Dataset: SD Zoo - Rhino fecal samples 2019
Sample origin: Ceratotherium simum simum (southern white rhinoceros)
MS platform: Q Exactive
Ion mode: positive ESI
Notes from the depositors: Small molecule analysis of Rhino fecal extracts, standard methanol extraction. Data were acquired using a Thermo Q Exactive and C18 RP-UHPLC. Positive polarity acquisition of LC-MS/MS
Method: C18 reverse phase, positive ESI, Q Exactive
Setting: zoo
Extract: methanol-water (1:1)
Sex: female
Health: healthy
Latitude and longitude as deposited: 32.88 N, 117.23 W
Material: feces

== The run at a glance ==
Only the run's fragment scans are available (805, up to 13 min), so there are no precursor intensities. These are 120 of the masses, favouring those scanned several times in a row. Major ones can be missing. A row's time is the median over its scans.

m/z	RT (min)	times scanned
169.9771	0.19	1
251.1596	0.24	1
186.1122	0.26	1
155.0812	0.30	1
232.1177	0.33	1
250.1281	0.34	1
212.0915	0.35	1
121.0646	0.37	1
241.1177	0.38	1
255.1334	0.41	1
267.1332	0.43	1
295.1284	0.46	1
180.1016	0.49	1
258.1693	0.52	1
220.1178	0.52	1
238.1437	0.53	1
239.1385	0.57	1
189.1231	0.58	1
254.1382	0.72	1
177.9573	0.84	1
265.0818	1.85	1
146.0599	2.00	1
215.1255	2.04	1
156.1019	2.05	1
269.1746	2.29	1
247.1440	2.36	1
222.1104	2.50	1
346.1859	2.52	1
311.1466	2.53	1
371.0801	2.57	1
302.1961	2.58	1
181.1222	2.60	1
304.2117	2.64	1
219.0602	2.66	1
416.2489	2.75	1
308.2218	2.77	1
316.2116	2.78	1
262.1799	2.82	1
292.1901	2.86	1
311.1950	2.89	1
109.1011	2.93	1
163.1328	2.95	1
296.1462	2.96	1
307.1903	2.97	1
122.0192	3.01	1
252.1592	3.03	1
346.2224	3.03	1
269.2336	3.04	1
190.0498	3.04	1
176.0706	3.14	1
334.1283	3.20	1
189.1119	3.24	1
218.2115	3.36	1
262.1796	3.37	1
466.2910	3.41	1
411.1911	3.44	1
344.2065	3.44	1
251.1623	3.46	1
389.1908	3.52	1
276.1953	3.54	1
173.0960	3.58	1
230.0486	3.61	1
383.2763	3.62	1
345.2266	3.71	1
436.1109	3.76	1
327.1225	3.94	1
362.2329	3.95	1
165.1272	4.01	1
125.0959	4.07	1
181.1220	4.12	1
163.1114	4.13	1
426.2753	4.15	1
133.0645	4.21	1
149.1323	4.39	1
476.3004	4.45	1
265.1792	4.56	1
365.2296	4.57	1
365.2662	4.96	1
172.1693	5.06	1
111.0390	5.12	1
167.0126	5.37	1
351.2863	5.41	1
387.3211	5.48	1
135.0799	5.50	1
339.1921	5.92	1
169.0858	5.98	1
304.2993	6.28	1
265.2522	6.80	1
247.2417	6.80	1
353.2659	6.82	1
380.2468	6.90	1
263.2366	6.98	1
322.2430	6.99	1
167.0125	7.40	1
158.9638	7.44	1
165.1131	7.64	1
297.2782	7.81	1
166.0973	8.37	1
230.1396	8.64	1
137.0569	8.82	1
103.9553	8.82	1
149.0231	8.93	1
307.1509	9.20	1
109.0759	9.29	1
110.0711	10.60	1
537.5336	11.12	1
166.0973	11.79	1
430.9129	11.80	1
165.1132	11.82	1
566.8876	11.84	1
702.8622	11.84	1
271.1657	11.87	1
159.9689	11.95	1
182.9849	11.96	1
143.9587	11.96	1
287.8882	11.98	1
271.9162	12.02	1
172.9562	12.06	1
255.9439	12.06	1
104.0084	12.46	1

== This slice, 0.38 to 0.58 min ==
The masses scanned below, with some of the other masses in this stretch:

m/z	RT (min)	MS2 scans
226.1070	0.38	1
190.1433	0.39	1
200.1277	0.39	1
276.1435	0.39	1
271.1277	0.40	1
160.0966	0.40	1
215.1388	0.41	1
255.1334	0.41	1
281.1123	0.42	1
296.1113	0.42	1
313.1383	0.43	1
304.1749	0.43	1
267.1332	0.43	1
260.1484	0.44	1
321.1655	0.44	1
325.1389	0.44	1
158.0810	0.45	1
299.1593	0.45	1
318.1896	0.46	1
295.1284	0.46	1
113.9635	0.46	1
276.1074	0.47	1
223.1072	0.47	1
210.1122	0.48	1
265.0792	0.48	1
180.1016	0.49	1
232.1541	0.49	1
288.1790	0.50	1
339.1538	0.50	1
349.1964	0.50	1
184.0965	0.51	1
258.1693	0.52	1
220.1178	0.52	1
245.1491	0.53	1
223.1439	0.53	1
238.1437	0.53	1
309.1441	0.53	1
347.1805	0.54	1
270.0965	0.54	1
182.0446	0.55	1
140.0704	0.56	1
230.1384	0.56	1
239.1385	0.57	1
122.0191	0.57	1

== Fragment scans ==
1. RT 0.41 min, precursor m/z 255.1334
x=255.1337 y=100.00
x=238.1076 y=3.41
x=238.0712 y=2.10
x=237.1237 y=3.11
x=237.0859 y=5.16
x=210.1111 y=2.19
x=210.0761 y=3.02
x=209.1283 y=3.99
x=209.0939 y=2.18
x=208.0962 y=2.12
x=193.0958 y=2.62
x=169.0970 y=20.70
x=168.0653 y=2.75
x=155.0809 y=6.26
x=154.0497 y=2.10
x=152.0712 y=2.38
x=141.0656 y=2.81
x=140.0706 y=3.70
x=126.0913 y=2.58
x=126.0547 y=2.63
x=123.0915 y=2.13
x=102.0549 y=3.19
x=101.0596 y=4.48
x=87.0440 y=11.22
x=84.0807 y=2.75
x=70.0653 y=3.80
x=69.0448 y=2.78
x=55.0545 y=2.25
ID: Ion formula C12H19N2O4+; adduct and structure open. This scan alone may not settle the call. Estimated probability 0.94.
Assigned peaks:
  m/z 55.0545 C4H7+
  m/z 69.0448 C3H5N2+
  m/z 70.0653 C4H8N+
  m/z 84.0807 C5H10N+
  m/z 87.0440 C4H7O2+
  m/z 101.0596 C5H9O2+
  m/z 102.0549 C4H8NO2+
  m/z 123.0915 C7H11N2+
  m/z 126.0547 C6H8NO2+
  m/z 126.0913 C7H12NO+
  m/z 140.0706 C7H10NO2+
  m/z 141.0656 C6H9N2O2+
  m/z 152.0712 C8H10NO2+
  m/z 154.0497 C7H8NO3+
  m/z 155.0809 C7H11N2O2+
  m/z 168.0653 C8H10NO3+ (loss of C4H9NO)
  m/z 169.0970 C8H13N2O2+ (loss of C4H6O2)
  m/z 208.0962 C11H14NO3+ (loss of CH5NO)
  m/z 209.1283 C11H17N2O2+ (loss of CH2O2)
  m/z 210.0761 C10H12NO4+ (loss of C2H7N)
  m/z 237.1237 C12H17N2O3+ (loss of H2O)
  m/z 238.1076 C12H16NO4+ (loss of NH3)
  m/z 255.1337 C12H19N2O4+ (precursor)

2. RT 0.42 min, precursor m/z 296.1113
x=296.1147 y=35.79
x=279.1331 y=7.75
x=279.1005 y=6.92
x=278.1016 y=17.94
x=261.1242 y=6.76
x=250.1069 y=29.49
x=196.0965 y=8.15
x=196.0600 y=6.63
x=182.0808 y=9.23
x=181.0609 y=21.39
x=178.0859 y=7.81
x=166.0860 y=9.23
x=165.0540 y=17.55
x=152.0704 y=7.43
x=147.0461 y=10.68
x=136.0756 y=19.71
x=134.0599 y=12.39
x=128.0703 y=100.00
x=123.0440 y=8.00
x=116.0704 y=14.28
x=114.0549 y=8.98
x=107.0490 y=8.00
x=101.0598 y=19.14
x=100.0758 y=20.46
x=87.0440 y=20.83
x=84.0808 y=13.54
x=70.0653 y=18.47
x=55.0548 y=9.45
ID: C14H18NO6+; most likely C14H17NO6 as [M+H]+. No structure assigned. Estimated probability 0.74.
Assigned peaks:
  m/z 55.0548 C4H7+
  m/z 70.0653 C4H8N+
  m/z 84.0808 C5H10N+
  m/z 87.0440 C4H7O2+
  m/z 100.0758 C5H10NO+
  m/z 101.0598 C5H9O2+
  m/z 107.0490 C7H7O+
  m/z 114.0549 C5H8NO2+
  m/z 116.0704 C5H10NO2+
  m/z 123.0440 C7H7O2+
  m/z 128.0703 C6H10NO2+
  m/z 134.0599 C8H8NO+
  m/z 136.0756 C8H10NO+
  m/z 152.0704 C8H10NO2+
  m/z 165.0540 C9H9O3+
  m/z 166.0860 C9H12NO2+
  m/z 178.0859 C10H12NO2+
  m/z 182.0808 C9H12NO3+
  m/z 196.0600 C9H10NO4+
  m/z 196.0965 C10H14NO3+
  m/z 250.1069 C13H16NO4+ (loss of CH2O2)
  m/z 278.1016 C14H16NO5+ (loss of H2O)
  m/z 296.1147 C14H18NO6+ (precursor)

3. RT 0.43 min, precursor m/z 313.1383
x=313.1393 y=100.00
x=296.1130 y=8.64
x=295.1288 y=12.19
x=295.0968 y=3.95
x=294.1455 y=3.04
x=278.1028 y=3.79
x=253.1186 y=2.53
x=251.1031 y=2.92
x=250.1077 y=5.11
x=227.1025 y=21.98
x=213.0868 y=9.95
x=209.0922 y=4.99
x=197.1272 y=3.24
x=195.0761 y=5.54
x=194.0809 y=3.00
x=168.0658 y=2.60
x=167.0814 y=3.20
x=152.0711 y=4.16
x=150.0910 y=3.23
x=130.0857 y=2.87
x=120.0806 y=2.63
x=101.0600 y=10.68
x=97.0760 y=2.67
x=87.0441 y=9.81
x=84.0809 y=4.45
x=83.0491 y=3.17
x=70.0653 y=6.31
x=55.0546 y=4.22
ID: Appears at about the same time as scan 2, and together they fit one molecule, C14H17NO6, as [M+H]+ there and [M+NH4]+ here. The ion is then C14H21N2O6+.
Ranked candidates for C14H20N2O6 [M+H]+:
  CC(C)(C)OC(=O)N1CCCC1C(=O)ON1C(=O)CCC1=O 0.12
  something else 0.88
Assigned peaks:
  m/z 55.0546 C4H7+
  m/z 70.0653 C4H8N+
  m/z 83.0491 C5H7O+
  m/z 84.0809 C5H10N+
  m/z 87.0441 C4H7O2+
  m/z 97.0760 C5H9N2+
  m/z 101.0600 C5H9O2+
  m/z 120.0806 C8H10N+
  m/z 130.0857 C6H12NO2+
  m/z 150.0910 C9H12NO+
  m/z 152.0711 C8H10NO2+
  m/z 167.0814 C8H11N2O2+
  m/z 168.0658 C8H10NO3+
  m/z 194.0809 C10H12NO3+
  m/z 195.0761 C9H11N2O3+
  m/z 209.0922 C10H13N2O3+
  m/z 213.0868 C9H13N2O4+
  m/z 227.1025 C10H15N2O4+ (loss of C4H6O2)
  m/z 250.1077 C13H16NO4+ (loss of CH5NO2)
  m/z 251.1031 C12H15N2O4+ (loss of C2H6O2)
  m/z 253.1186 C12H17N2O4+ (loss of C2H4O2)
  m/z 278.1028 C14H16NO5+ (loss of H2O + NH3)
  m/z 295.1288 C14H19N2O5+ (loss of H2O)
  m/z 296.1130 C14H18NO6+ (loss of NH3)
  m/z 313.1393 C14H21N2O6+ (precursor)

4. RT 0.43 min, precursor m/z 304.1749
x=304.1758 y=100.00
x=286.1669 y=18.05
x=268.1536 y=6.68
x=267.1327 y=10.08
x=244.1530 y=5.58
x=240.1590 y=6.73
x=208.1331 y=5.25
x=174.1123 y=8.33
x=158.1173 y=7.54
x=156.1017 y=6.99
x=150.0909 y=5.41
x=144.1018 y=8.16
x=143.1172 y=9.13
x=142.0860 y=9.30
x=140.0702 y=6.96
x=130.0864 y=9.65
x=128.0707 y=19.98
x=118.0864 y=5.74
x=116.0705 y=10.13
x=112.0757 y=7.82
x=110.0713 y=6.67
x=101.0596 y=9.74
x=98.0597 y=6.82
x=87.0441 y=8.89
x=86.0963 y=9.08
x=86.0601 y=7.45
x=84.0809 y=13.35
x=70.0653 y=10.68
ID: C14H26NO6+; most likely C14H25NO6 as [M+H]+. No structure assigned. Estimated probability 0.80.
Assigned peaks:
  m/z 70.0653 C4H8N+
  m/z 84.0809 C5H10N+
  m/z 86.0601 C4H8NO+
  m/z 86.0963 C5H12N+
  m/z 87.0441 C4H7O2+
  m/z 98.0597 C5H8NO+
  m/z 101.0596 C5H9O2+
  m/z 112.0757 C6H10NO+
  m/z 116.0705 C5H10NO2+
  m/z 118.0864 C5H12NO2+
  m/z 128.0707 C6H10NO2+
  m/z 130.0864 C6H12NO2+
  m/z 140.0702 C7H10NO2+
  m/z 142.0860 C7H12NO2+
  m/z 144.1018 C7H14NO2+
  m/z 150.0909 C9H12NO+
  m/z 156.1017 C8H14NO2+
  m/z 158.1173 C8H16NO2+
  m/z 174.1123 C8H16NO3+
  m/z 208.1331 C12H18NO2+
  m/z 240.1590 C13H22NO3+ (loss of CH2O2 + H2O)
  m/z 268.1536 C14H22NO4+ (loss of 2 H2O)
  m/z 304.1758 C14H26NO6+ (precursor)

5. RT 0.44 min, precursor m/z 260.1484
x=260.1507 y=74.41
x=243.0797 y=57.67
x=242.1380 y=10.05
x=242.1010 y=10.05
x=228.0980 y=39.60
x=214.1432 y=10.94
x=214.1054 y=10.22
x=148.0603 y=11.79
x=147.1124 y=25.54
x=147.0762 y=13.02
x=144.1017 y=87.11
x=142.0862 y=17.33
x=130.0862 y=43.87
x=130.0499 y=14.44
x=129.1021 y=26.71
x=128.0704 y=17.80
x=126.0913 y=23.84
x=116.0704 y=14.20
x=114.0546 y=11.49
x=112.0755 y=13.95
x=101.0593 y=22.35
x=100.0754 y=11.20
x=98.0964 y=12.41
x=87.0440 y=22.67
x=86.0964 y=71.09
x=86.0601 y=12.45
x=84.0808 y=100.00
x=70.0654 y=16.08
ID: Precursor loses H2O to 242.1380, CH2O2 to 214.1432, C6H10O5 to 98.0964. Ranked ion formulas (unconfirmed): C12H22NO5+ 0.82. The first would be C12H21NO5 as [M+H]+. Under C12H22NO5+: fragments: 242.1380 C12H20NO4+, 214.1432 C11H20NO3+, 148.0603 C5H10NO4+, 144.1017 C7H14NO2+, 142.0862 C7H12NO2+, 130.0862 C6H12NO2+, 130.0499 C5H8NO3+, 128.0704 C6H10NO2+, 126.0913 C7H12NO+, 116.0704 C5H10NO2+, 114.0546 C5H8NO2+, 112.0755 C6H10NO+, 101.0593 C5H9O2+, 100.0754 C5H10NO+, 98.0964 C6H12N+, 87.0440 C4H7O2+, 86.0964 C5H12N+, 86.0601 C4H8NO+, 84.0808 C5H10N+, 70.0654 C4H8N+. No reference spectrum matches.

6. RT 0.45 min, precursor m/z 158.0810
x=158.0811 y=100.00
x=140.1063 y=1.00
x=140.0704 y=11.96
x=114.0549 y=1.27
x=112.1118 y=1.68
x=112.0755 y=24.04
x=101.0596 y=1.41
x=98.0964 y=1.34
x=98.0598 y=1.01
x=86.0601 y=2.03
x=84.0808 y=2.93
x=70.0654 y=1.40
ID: Ion formula C7H12NO3+; adduct and structure open. This scan alone may not settle the call. Estimated probability 0.98.
Assigned peaks:
  m/z 70.0654 C4H8N+ (loss of C3H4O3)
  m/z 84.0808 C5H10N+ (loss of C2H2O3)
  m/z 86.0601 C4H8NO+ (loss of C3H4O2)
  m/z 98.0598 C5H8NO+ (loss of C2H4O2)
  m/z 101.0596 C5H9O2+ (loss of C2H3NO)
  m/z 112.0755 C6H10NO+ (loss of CH2O2)
  m/z 114.0549 C5H8NO2+ (loss of C2H4O)
  m/z 140.0704 C7H10NO2+ (loss of H2O)
  m/z 158.0811 C7H12NO3+ (precursor)

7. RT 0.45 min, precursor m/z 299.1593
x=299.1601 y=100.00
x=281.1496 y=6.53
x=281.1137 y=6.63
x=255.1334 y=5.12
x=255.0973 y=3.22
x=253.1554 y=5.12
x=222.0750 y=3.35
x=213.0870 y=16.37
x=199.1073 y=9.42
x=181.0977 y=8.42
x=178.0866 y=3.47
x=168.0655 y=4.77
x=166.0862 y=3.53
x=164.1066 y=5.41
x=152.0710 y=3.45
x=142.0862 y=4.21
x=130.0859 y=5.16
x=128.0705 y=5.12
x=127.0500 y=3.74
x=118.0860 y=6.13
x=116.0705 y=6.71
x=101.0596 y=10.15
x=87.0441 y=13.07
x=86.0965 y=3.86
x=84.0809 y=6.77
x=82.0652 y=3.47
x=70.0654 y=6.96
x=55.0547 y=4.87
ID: Ion formula probably C14H23N2O5+. This scan alone may not settle the call. Estimated probability 0.90.
Assigned peaks:
  m/z 55.0547 C4H7+
  m/z 70.0654 C4H8N+
  m/z 82.0652 C5H8N+
  m/z 84.0809 C5H10N+
  m/z 86.0965 C5H12N+
  m/z 87.0441 C4H7O2+
  m/z 101.0596 C5H9O2+
  m/z 116.0705 C5H10NO2+
  m/z 118.0860 C5H12NO2+
  m/z 127.0500 C5H7N2O2+
  m/z 128.0705 C6H10NO2+
  m/z 130.0859 C6H12NO2+
  m/z 142.0862 C7H12NO2+
  m/z 152.0710 C8H10NO2+
  m/z 164.1066 C10H14NO+
  m/z 166.0862 C9H12NO2+
  m/z 168.0655 C8H10NO3+
  m/z 178.0866 C10H12NO2+
  m/z 181.0977 C9H13N2O2+
  m/z 199.1073 C9H15N2O3+
  m/z 213.0870 C9H13N2O4+ (loss of C5H10O)
  m/z 222.0750 C11H12NO4+
  m/z 253.1554 C13H21N2O3+ (loss of CH2O2)
  m/z 255.0973 C11H15N2O5+ (loss of C3H8)
  m/z 255.1334 C12H19N2O4+ (loss of C2H4O)
  m/z 281.1496 C14H21N2O4+ (loss of H2O)
  m/z 299.1601 C14H23N2O5+ (precursor)

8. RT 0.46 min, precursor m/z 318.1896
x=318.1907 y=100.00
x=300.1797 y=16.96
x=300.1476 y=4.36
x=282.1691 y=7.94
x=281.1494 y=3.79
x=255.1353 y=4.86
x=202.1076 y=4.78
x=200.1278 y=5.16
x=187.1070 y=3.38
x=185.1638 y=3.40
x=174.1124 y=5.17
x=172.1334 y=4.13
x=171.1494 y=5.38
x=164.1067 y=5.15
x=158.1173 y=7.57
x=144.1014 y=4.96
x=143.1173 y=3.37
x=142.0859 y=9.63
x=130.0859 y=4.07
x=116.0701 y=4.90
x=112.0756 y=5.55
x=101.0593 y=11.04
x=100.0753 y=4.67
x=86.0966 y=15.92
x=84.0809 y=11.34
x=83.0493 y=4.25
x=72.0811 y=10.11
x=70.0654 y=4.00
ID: Ion formula probably C15H28NO6+. This scan alone may not settle the call. Estimated probability 0.74.
Ranked candidates for C15H27NO6 [M+H]+:
  CC(C)C(O)(C(=O)OCC1CC[N+]2([O-])CCC(O)C12)C(C)O 0.15
  CC(C)C(O)(C(=O)OC1CC[N+]2([O-])CCC(CO)C12)C(C)O 0.10
  something else 0.75
Assigned peaks:
  m/z 70.0654 C4H8N+
  m/z 72.0811 C4H10N+
  m/z 83.0493 C5H7O+
  m/z 84.0809 C5H10N+
  m/z 86.0966 C5H12N+
  m/z 100.0753 C5H10NO+
  m/z 101.0593 C5H9O2+
  m/z 112.0756 C6H10NO+
  m/z 116.0701 C5H10NO2+
  m/z 130.0859 C6H12NO2+
  m/z 142.0859 C7H12NO2+
  m/z 144.1014 C7H14NO2+
  m/z 158.1173 C8H16NO2+
  m/z 164.1067 C10H14NO+
  m/z 172.1334 C9H18NO2+
  m/z 174.1124 C8H16NO3+
  m/z 200.1278 C10H18NO3+
  m/z 202.1076 C9H16NO4+
  m/z 282.1691 C15H24NO4+ (loss of 2 H2O)
  m/z 300.1797 C15H26NO5+ (loss of H2O)
  m/z 318.1907 C15H28NO6+ (precursor)

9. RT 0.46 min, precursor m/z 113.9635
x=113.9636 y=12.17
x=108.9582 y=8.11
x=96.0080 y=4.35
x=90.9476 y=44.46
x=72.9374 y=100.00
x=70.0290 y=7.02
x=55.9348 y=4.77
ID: Likely iron adduct ion: FeC2H4NO+. Estimated probability 0.97.

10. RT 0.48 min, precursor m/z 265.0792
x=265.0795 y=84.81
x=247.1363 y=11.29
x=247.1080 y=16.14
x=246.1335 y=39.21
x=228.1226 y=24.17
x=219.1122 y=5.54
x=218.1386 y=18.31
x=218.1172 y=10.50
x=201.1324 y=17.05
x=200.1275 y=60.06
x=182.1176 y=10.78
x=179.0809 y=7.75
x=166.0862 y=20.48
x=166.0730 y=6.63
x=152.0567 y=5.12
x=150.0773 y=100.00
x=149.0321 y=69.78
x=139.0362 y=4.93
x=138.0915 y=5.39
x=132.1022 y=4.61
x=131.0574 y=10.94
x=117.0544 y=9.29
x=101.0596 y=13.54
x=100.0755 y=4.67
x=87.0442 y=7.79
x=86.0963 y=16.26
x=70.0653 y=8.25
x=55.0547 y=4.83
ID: Ion formula C10H14N2NaO5+; adduct and structure open.

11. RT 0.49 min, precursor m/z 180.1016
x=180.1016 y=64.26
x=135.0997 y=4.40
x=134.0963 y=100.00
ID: [M+H]+ of C10H13NO2; best candidate, uncertain: N-Methylphenylalanine, CNC(Cc1ccccc1)C(=O)O. Estimated probability 0.56.
Ranked candidates for C10H13NO2 [M+H]+:
  N-Methylphenylalanine, CNC(Cc1ccccc1)C(=O)O 0.56
  something else 0.44
Assigned peaks:
  m/z 134.0963 C9H12N+ (loss of CH2O2)
  m/z 180.1016 C10H14NO2+ (precursor)

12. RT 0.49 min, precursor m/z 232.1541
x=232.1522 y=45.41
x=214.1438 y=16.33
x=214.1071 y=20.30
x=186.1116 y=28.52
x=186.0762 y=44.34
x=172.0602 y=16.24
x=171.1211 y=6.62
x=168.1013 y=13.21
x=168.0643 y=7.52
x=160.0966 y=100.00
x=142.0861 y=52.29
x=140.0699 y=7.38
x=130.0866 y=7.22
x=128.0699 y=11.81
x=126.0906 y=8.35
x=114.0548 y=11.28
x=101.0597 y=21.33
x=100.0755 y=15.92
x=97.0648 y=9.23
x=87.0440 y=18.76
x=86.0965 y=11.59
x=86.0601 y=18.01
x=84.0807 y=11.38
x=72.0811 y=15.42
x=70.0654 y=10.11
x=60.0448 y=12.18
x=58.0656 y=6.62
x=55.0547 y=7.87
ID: Ion formula C11H22NO4+; adduct and structure open. Estimated probability 0.99.
Assigned peaks:
  m/z 55.0547 C4H7+
  m/z 58.0656 C3H8N+
  m/z 60.0448 C2H6NO+
  m/z 70.0654 C4H8N+
  m/z 72.0811 C4H10N+
  m/z 84.0807 C5H10N+
  m/z 86.0601 C4H8NO+
  m/z 86.0965 C5H12N+
  m/z 87.0440 C4H7O2+
  m/z 97.0648 C6H9O+
  m/z 100.0755 C5H10NO+
  m/z 101.0597 C5H9O2+
  m/z 114.0548 C5H8NO2+
  m/z 126.0906 C7H12NO+
  m/z 128.0699 C6H10NO2+
  m/z 130.0866 C6H12NO2+
  m/z 142.0861 C7H12NO2+ (loss of C4H10O2)
  m/z 160.0966 C7H14NO3+ (loss of C4H8O)
  m/z 168.1013 C9H14NO2+
  m/z 186.1116 C9H16NO3+ (loss of C2H6O)
  m/z 214.1438 C11H20NO3+ (loss of H2O)
  m/z 232.1522 C11H22NO4+ (precursor)

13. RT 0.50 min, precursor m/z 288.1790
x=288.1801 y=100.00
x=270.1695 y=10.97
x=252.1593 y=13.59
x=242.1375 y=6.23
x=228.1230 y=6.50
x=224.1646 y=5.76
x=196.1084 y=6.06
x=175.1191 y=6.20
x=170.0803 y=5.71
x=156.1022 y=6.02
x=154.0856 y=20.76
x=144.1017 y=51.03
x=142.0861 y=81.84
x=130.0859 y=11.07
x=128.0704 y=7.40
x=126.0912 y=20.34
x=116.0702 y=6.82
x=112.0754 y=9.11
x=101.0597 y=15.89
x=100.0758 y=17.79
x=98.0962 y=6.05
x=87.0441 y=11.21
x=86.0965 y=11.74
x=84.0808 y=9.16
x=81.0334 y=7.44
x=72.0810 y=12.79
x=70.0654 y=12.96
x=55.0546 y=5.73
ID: Ion formula probably C14H26NO5+. This scan alone may not settle the call. Estimated probability 0.59.
Assigned peaks:
  m/z 55.0546 C4H7+
  m/z 70.0654 C4H8N+
  m/z 72.0810 C4H10N+
  m/z 81.0334 C5H5O+
  m/z 84.0808 C5H10N+
  m/z 86.0965 C5H12N+
  m/z 87.0441 C4H7O2+
  m/z 98.0962 C6H12N+
  m/z 100.0758 C5H10NO+
  m/z 101.0597 C5H9O2+
  m/z 112.0754 C6H10NO+
  m/z 116.0702 C5H10NO2+
  m/z 126.0912 C7H12NO+
  m/z 128.0704 C6H10NO2+
  m/z 130.0859 C6H12NO2+
  m/z 142.0861 C7H12NO2+
  m/z 144.1017 C7H14NO2+
  m/z 154.0856 C8H12NO2+
  m/z 156.1022 C8H14NO2+
  m/z 170.0803 C8H12NO3+
  m/z 224.1646 C13H22NO2+ (loss of CH2O2 + H2O)
  m/z 228.1230 C11H18NO4+ (loss of C3H8O)
  m/z 242.1375 C12H20NO4+ (loss of C2H6O)
  m/z 252.1593 C14H22NO3+ (loss of 2 H2O)
  m/z 270.1695 C14H24NO4+ (loss of H2O)
  m/z 288.1801 C14H26NO5+ (precursor)

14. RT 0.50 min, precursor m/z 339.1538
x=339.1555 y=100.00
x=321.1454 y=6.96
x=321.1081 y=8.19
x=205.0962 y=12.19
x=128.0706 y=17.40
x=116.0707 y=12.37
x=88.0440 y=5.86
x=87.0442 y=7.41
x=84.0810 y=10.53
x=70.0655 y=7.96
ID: Ion formula probably C16H23N2O6+. This scan alone may not settle the call. Estimated probability 0.59.
Assigned peaks:
  m/z 70.0655 C4H8N+
  m/z 84.0810 C5H10N+
  m/z 87.0442 C4H7O2+
  m/z 116.0707 C5H10NO2+
  m/z 128.0706 C6H10NO2+
  m/z 205.0962 C11H13N2O2+
  m/z 321.1454 C16H21N2O5+ (loss of H2O)
  m/z 339.1555 C16H23N2O6+ (precursor)

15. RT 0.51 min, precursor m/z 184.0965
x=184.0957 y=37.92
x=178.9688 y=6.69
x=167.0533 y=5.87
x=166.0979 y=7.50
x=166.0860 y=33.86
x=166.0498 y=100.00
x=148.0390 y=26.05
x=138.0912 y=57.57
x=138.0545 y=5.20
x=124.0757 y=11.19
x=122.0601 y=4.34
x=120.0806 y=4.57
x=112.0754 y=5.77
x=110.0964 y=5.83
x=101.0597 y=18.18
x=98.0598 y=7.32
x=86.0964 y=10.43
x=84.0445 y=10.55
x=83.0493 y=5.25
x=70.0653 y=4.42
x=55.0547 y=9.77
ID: Ion formula C9H14NO3+; adduct and structure open. Possibly formed in the source. Estimated probability 0.99.
Assigned peaks:
  m/z 55.0547 C4H7+
  m/z 70.0653 C4H8N+
  m/z 83.0493 C5H7O+
  m/z 84.0445 C4H6NO+
  m/z 86.0964 C5H12N+ (loss of C4H2O3)
  m/z 98.0598 C5H8NO+ (loss of C4H6O2)
  m/z 101.0597 C5H9O2+ (loss of C4H5NO)
  m/z 110.0964 C7H12N+ (loss of C2H2O3)
  m/z 112.0754 C6H10NO+ (loss of C3H4O2)
  m/z 120.0806 C8H10N+ (loss of CH2O2 + H2O)
  m/z 122.0601 C7H8NO+ (loss of C2H6O2)
  m/z 124.0757 C7H10NO+ (loss of C2H4O2)
  m/z 138.0545 C7H8NO2+ (loss of C2H6O)
  m/z 138.0912 C8H12NO+ (loss of CH2O2)
  m/z 166.0860 C9H12NO2+ (loss of H2O)
  m/z 184.0957 C9H14NO3+ (precursor)

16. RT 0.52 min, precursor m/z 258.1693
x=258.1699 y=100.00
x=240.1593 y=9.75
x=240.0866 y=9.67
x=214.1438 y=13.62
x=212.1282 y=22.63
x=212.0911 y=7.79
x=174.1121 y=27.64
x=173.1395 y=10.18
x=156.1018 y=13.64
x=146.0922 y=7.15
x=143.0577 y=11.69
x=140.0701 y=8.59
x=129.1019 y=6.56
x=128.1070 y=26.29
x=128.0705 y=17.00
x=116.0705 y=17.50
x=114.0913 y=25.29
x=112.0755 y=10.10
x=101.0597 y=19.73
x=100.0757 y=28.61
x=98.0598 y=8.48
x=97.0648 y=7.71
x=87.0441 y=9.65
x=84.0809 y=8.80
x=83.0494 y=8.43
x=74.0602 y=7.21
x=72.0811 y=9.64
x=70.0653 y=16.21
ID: Ion formula C13H24NO4+; adduct and structure open. Estimated probability 0.93.
Assigned peaks:
  m/z 70.0653 C4H8N+
  m/z 72.0811 C4H10N+
  m/z 74.0602 C3H8NO+
  m/z 83.0494 C5H7O+
  m/z 84.0809 C5H10N+
  m/z 87.0441 C4H7O2+
  m/z 97.0648 C6H9O+
  m/z 98.0598 C5H8NO+
  m/z 100.0757 C5H10NO+
  m/z 101.0597 C5H9O2+
  m/z 112.0755 C6H10NO+
  m/z 114.0913 C6H12NO+
  m/z 116.0705 C5H10NO2+
  m/z 128.0705 C6H10NO2+
  m/z 128.1070 C7H14NO+
  m/z 140.0701 C7H10NO2+
  m/z 156.1018 C8H14NO2+
  m/z 174.1121 C8H16NO3+ (loss of C5H8O)
  m/z 212.1282 C11H18NO3+ (loss of C2H6O)
  m/z 214.1438 C11H20NO3+ (loss of C2H4O)
  m/z 240.1593 C13H22NO3+ (loss of H2O)
  m/z 258.1699 C13H24NO4+ (precursor)

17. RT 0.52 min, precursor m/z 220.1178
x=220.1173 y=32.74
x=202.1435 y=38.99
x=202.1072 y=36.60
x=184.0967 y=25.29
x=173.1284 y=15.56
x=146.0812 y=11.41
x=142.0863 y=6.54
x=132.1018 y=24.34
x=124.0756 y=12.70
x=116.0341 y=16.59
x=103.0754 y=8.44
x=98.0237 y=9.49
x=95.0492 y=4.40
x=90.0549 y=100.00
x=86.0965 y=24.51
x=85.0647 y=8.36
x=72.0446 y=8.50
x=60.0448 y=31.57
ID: [M+H]+ of C9H17NO5, probably pantothenic acid, CC(C)(CO)C(O)C(=O)NCCC(=O)O. Estimated probability 0.82.
Ranked candidates for C9H17NO5 [M+H]+:
  pantothenic acid, CC(C)(CO)C(O)C(=O)NCCC(=O)O 0.82
  something else 0.18
Assigned peaks:
  m/z 60.0448 C2H6NO+
  m/z 72.0446 C3H6NO+
  m/z 85.0647 C5H9O+
  m/z 86.0965 C5H12N+
  m/z 90.0549 C3H8NO2+
  m/z 95.0492 C6H7O+
  m/z 98.0237 C4H4NO2+
  m/z 103.0754 C5H11O2+
  m/z 116.0341 C4H6NO3+
  m/z 124.0756 C7H10NO+
  m/z 132.1018 C6H14NO2+ (loss of C3H4O3)
  m/z 142.0863 C7H12NO2+ (loss of C2H6O3)
  m/z 146.0812 C6H12NO3+ (loss of C3H6O2)
  m/z 184.0967 C9H14NO3+ (loss of 2 H2O)
  m/z 202.1072 C9H16NO4+ (loss of H2O)
  m/z 220.1173 C9H18NO5+ (precursor)

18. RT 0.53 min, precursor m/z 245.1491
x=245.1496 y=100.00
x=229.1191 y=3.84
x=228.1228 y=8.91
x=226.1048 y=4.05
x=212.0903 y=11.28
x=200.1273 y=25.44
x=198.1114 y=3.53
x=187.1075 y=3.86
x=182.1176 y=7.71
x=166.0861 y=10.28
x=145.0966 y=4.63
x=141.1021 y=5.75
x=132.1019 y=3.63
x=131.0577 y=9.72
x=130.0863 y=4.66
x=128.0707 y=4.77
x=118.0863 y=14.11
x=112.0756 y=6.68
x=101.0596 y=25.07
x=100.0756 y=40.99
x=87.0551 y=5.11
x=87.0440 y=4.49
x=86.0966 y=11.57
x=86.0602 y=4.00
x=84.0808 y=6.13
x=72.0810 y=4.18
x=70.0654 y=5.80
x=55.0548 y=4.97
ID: Ion formula C11H21N2O4+; adduct and structure open. Estimated probability 1.00.
Assigned peaks:
  m/z 55.0548 C4H7+
  m/z 70.0654 C4H8N+
  m/z 72.0810 C4H10N+
  m/z 84.0808 C5H10N+
  m/z 86.0602 C4H8NO+
  m/z 86.0966 C5H12N+
  m/z 87.0440 C4H7O2+
  m/z 87.0551 C3H7N2O+
  m/z 100.0756 C5H10NO+
  m/z 101.0596 C5H9O2+
  m/z 112.0756 C6H10NO+
  m/z 118.0863 C5H12NO2+
  m/z 128.0707 C6H10NO2+
  m/z 130.0863 C6H12NO2+
  m/z 132.1019 C6H14NO2+
  m/z 141.1021 C7H13N2O+
  m/z 145.0966 C6H13N2O2+
  m/z 166.0861 C9H12NO2+
  m/z 182.1176 C10H16NO2+ (loss of CH5NO2)
  m/z 187.1075 C8H15N2O3+ (loss of C3H6O)
  m/z 198.1114 C10H16NO3+ (loss of CH5NO)
  m/z 200.1273 C10H18NO3+ (loss of CH3NO)
  m/z 228.1228 C11H18NO4+ (loss of NH3)
  m/z 245.1496 C11H21N2O4+ (precursor)

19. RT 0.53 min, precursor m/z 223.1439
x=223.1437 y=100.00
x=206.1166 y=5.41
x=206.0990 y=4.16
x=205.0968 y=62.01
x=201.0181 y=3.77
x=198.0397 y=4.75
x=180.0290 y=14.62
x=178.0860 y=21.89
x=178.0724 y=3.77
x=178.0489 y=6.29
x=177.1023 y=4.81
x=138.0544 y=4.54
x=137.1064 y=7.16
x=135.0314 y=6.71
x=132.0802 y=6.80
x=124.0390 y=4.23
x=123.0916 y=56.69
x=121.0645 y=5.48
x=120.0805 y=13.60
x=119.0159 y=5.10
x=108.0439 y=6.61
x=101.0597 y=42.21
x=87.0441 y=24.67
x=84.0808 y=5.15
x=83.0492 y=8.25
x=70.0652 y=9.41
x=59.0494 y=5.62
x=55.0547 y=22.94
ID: Ion formula probably C12H19N2O2+. Estimated probability 0.64.
Assigned peaks:
  m/z 55.0547 C4H7+
  m/z 59.0494 C3H7O+
  m/z 70.0652 C4H8N+
  m/z 83.0492 C5H7O+
  m/z 84.0808 C5H10N+
  m/z 87.0441 C4H7O2+
  m/z 101.0597 C5H9O2+
  m/z 108.0439 C6H6NO+
  m/z 120.0805 C8H10N+
  m/z 121.0645 C8H9O+
  m/z 123.0916 C7H11N2+
  m/z 124.0390 C6H6NO2+ (loss of C6H13N)
  m/z 132.0802 C9H10N+ (loss of C3H9NO2)
  m/z 135.0314 C7H5NO2+•
  m/z 137.1064 C8H13N2+ (loss of C4H6O2)
  m/z 138.0544 C7H8NO2+ (loss of C5H11N)
  m/z 177.1023 C10H13N2O+ (loss of C2H6O)
  m/z 178.0860 C10H12NO2+ (loss of C2H7N)
  m/z 206.1166 C12H16NO2+ (loss of NH3)
  m/z 223.1437 C12H19N2O2+ (precursor)

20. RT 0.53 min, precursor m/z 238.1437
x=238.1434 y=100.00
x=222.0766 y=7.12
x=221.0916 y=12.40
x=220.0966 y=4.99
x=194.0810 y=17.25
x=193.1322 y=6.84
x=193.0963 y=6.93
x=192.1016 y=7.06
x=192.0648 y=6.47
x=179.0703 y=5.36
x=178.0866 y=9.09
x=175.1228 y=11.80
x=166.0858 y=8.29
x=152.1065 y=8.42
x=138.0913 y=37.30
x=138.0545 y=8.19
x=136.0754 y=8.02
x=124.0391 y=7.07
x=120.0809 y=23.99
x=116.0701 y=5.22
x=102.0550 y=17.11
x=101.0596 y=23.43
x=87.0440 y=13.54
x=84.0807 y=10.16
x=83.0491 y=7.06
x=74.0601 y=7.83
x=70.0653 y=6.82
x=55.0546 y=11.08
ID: Ion formula C13H20NO3+; adduct and structure open. Estimated probability 0.98.
Ranked candidates for C13H19NO3 [M+H]+:
  7-Angelylretronecine, CC=C(C)C(=O)OC1CCN2CC=C(CO)C12 0.07
  CC=C(C)C(=O)OCC1=CCC2CCC(O)N12 0.04
  something else 0.89
Assigned peaks:
  m/z 55.0546 C4H7+
  m/z 70.0653 C4H8N+
  m/z 74.0601 C3H8NO+
  m/z 83.0491 C5H7O+
  m/z 84.0807 C5H10N+
  m/z 87.0440 C4H7O2+
  m/z 101.0596 C5H9O2+
  m/z 102.0550 C4H8NO2+
  m/z 116.0701 C5H10NO2+
  m/z 120.0809 C8H10N+
  m/z 124.0391 C6H6NO2+
  m/z 136.0754 C8H10NO+
  m/z 138.0545 C7H8NO2+
  m/z 138.0913 C8H12NO+
  m/z 152.1065 C9H14NO+ (loss of C4H6O2)
  m/z 166.0858 C9H12NO2+ (loss of C4H8O)
  m/z 178.0866 C10H12NO2+ (loss of C3H8O)
  m/z 179.0703 C10H11O3+ (loss of C3H9N)
  m/z 192.1016 C11H14NO2+ (loss of C2H6O)
  m/z 194.0810 C10H12NO3+ (loss of C3H8)
  m/z 238.1434 C13H20NO3+ (precursor)

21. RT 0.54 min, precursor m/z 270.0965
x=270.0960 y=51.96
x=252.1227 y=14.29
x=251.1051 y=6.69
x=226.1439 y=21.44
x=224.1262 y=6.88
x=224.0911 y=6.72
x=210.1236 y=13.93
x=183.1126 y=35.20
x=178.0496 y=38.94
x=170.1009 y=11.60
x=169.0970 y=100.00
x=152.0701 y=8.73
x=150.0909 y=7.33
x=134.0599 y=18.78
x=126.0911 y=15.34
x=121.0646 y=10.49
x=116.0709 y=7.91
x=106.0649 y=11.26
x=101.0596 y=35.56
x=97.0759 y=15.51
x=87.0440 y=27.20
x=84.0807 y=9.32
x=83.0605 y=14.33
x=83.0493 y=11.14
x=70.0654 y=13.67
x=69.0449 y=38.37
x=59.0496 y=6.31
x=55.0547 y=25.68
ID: Fragments with one fitting formula: 152.0701 C8H10NO2+, 150.0909 C9H12NO+, 126.0911 C7H12NO+, 121.0646 C8H9O+, 116.0709 C5H10NO2+, 106.0649 C7H8N+, 101.0596 C5H9O2+, 97.0759 C5H9N2+, 87.0440 C4H7O2+, 84.0807 C5H10N+, 83.0605 C4H7N2+, 83.0493 C5H7O+, 70.0654 C4H8N+, 69.0449 C3H5N2+, 59.0496 C3H7O+, 55.0547 C4H7+. Formula: undetermined. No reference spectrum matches.

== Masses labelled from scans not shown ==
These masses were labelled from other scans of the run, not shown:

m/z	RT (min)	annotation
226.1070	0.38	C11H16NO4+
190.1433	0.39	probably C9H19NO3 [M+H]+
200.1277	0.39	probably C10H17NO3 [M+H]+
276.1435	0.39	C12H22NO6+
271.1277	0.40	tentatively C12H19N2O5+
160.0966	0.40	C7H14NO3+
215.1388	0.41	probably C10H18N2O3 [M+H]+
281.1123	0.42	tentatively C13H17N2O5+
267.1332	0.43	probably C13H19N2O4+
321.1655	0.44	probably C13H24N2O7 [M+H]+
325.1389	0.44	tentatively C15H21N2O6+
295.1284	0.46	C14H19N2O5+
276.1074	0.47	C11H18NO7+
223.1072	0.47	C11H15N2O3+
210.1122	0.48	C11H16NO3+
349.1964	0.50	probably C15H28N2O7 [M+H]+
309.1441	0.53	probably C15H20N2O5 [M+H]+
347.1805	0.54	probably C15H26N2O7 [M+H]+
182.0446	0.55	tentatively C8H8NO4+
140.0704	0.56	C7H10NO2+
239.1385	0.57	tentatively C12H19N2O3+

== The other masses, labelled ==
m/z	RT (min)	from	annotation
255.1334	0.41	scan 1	probably C12H19N2O4+
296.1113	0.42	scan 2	probably C14H17NO6 [M+H]+
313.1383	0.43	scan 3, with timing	probably [M+NH4]+ of the molecule that gives 296.1113 (C14H17NO6)
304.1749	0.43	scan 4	probably C14H25NO6 [M+H]+
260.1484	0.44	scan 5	no label
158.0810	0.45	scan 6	probably C7H12NO3+
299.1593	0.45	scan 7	tentatively C14H23N2O5+
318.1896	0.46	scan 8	tentatively C15H28NO6+
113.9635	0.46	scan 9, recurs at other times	probably an iron adduct ion (perhaps background, or a peak's tail)
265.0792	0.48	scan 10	probably C10H14N2NaO5+
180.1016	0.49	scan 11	tentatively N-Methylphenylalanine, C10H13NO2 [M+H]+
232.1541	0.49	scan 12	C11H22NO4+
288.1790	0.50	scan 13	tentatively C14H26NO5+
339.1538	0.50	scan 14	tentatively C16H23N2O6+
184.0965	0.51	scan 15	C9H14NO3+
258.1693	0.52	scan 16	C13H24NO4+
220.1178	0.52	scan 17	likely pantothenic acid, C9H17NO5 [M+H]+
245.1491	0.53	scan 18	C11H21N2O4+
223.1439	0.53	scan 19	tentatively C12H19N2O2+
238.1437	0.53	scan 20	C13H20NO3+
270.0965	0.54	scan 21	no label
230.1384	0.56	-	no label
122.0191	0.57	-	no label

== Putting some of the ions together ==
- At 0.42 min, 2 masses probably come from one molecule, C14H17NO6: 296.1113 [M+H]+ and 313.1383 [M+NH4]+.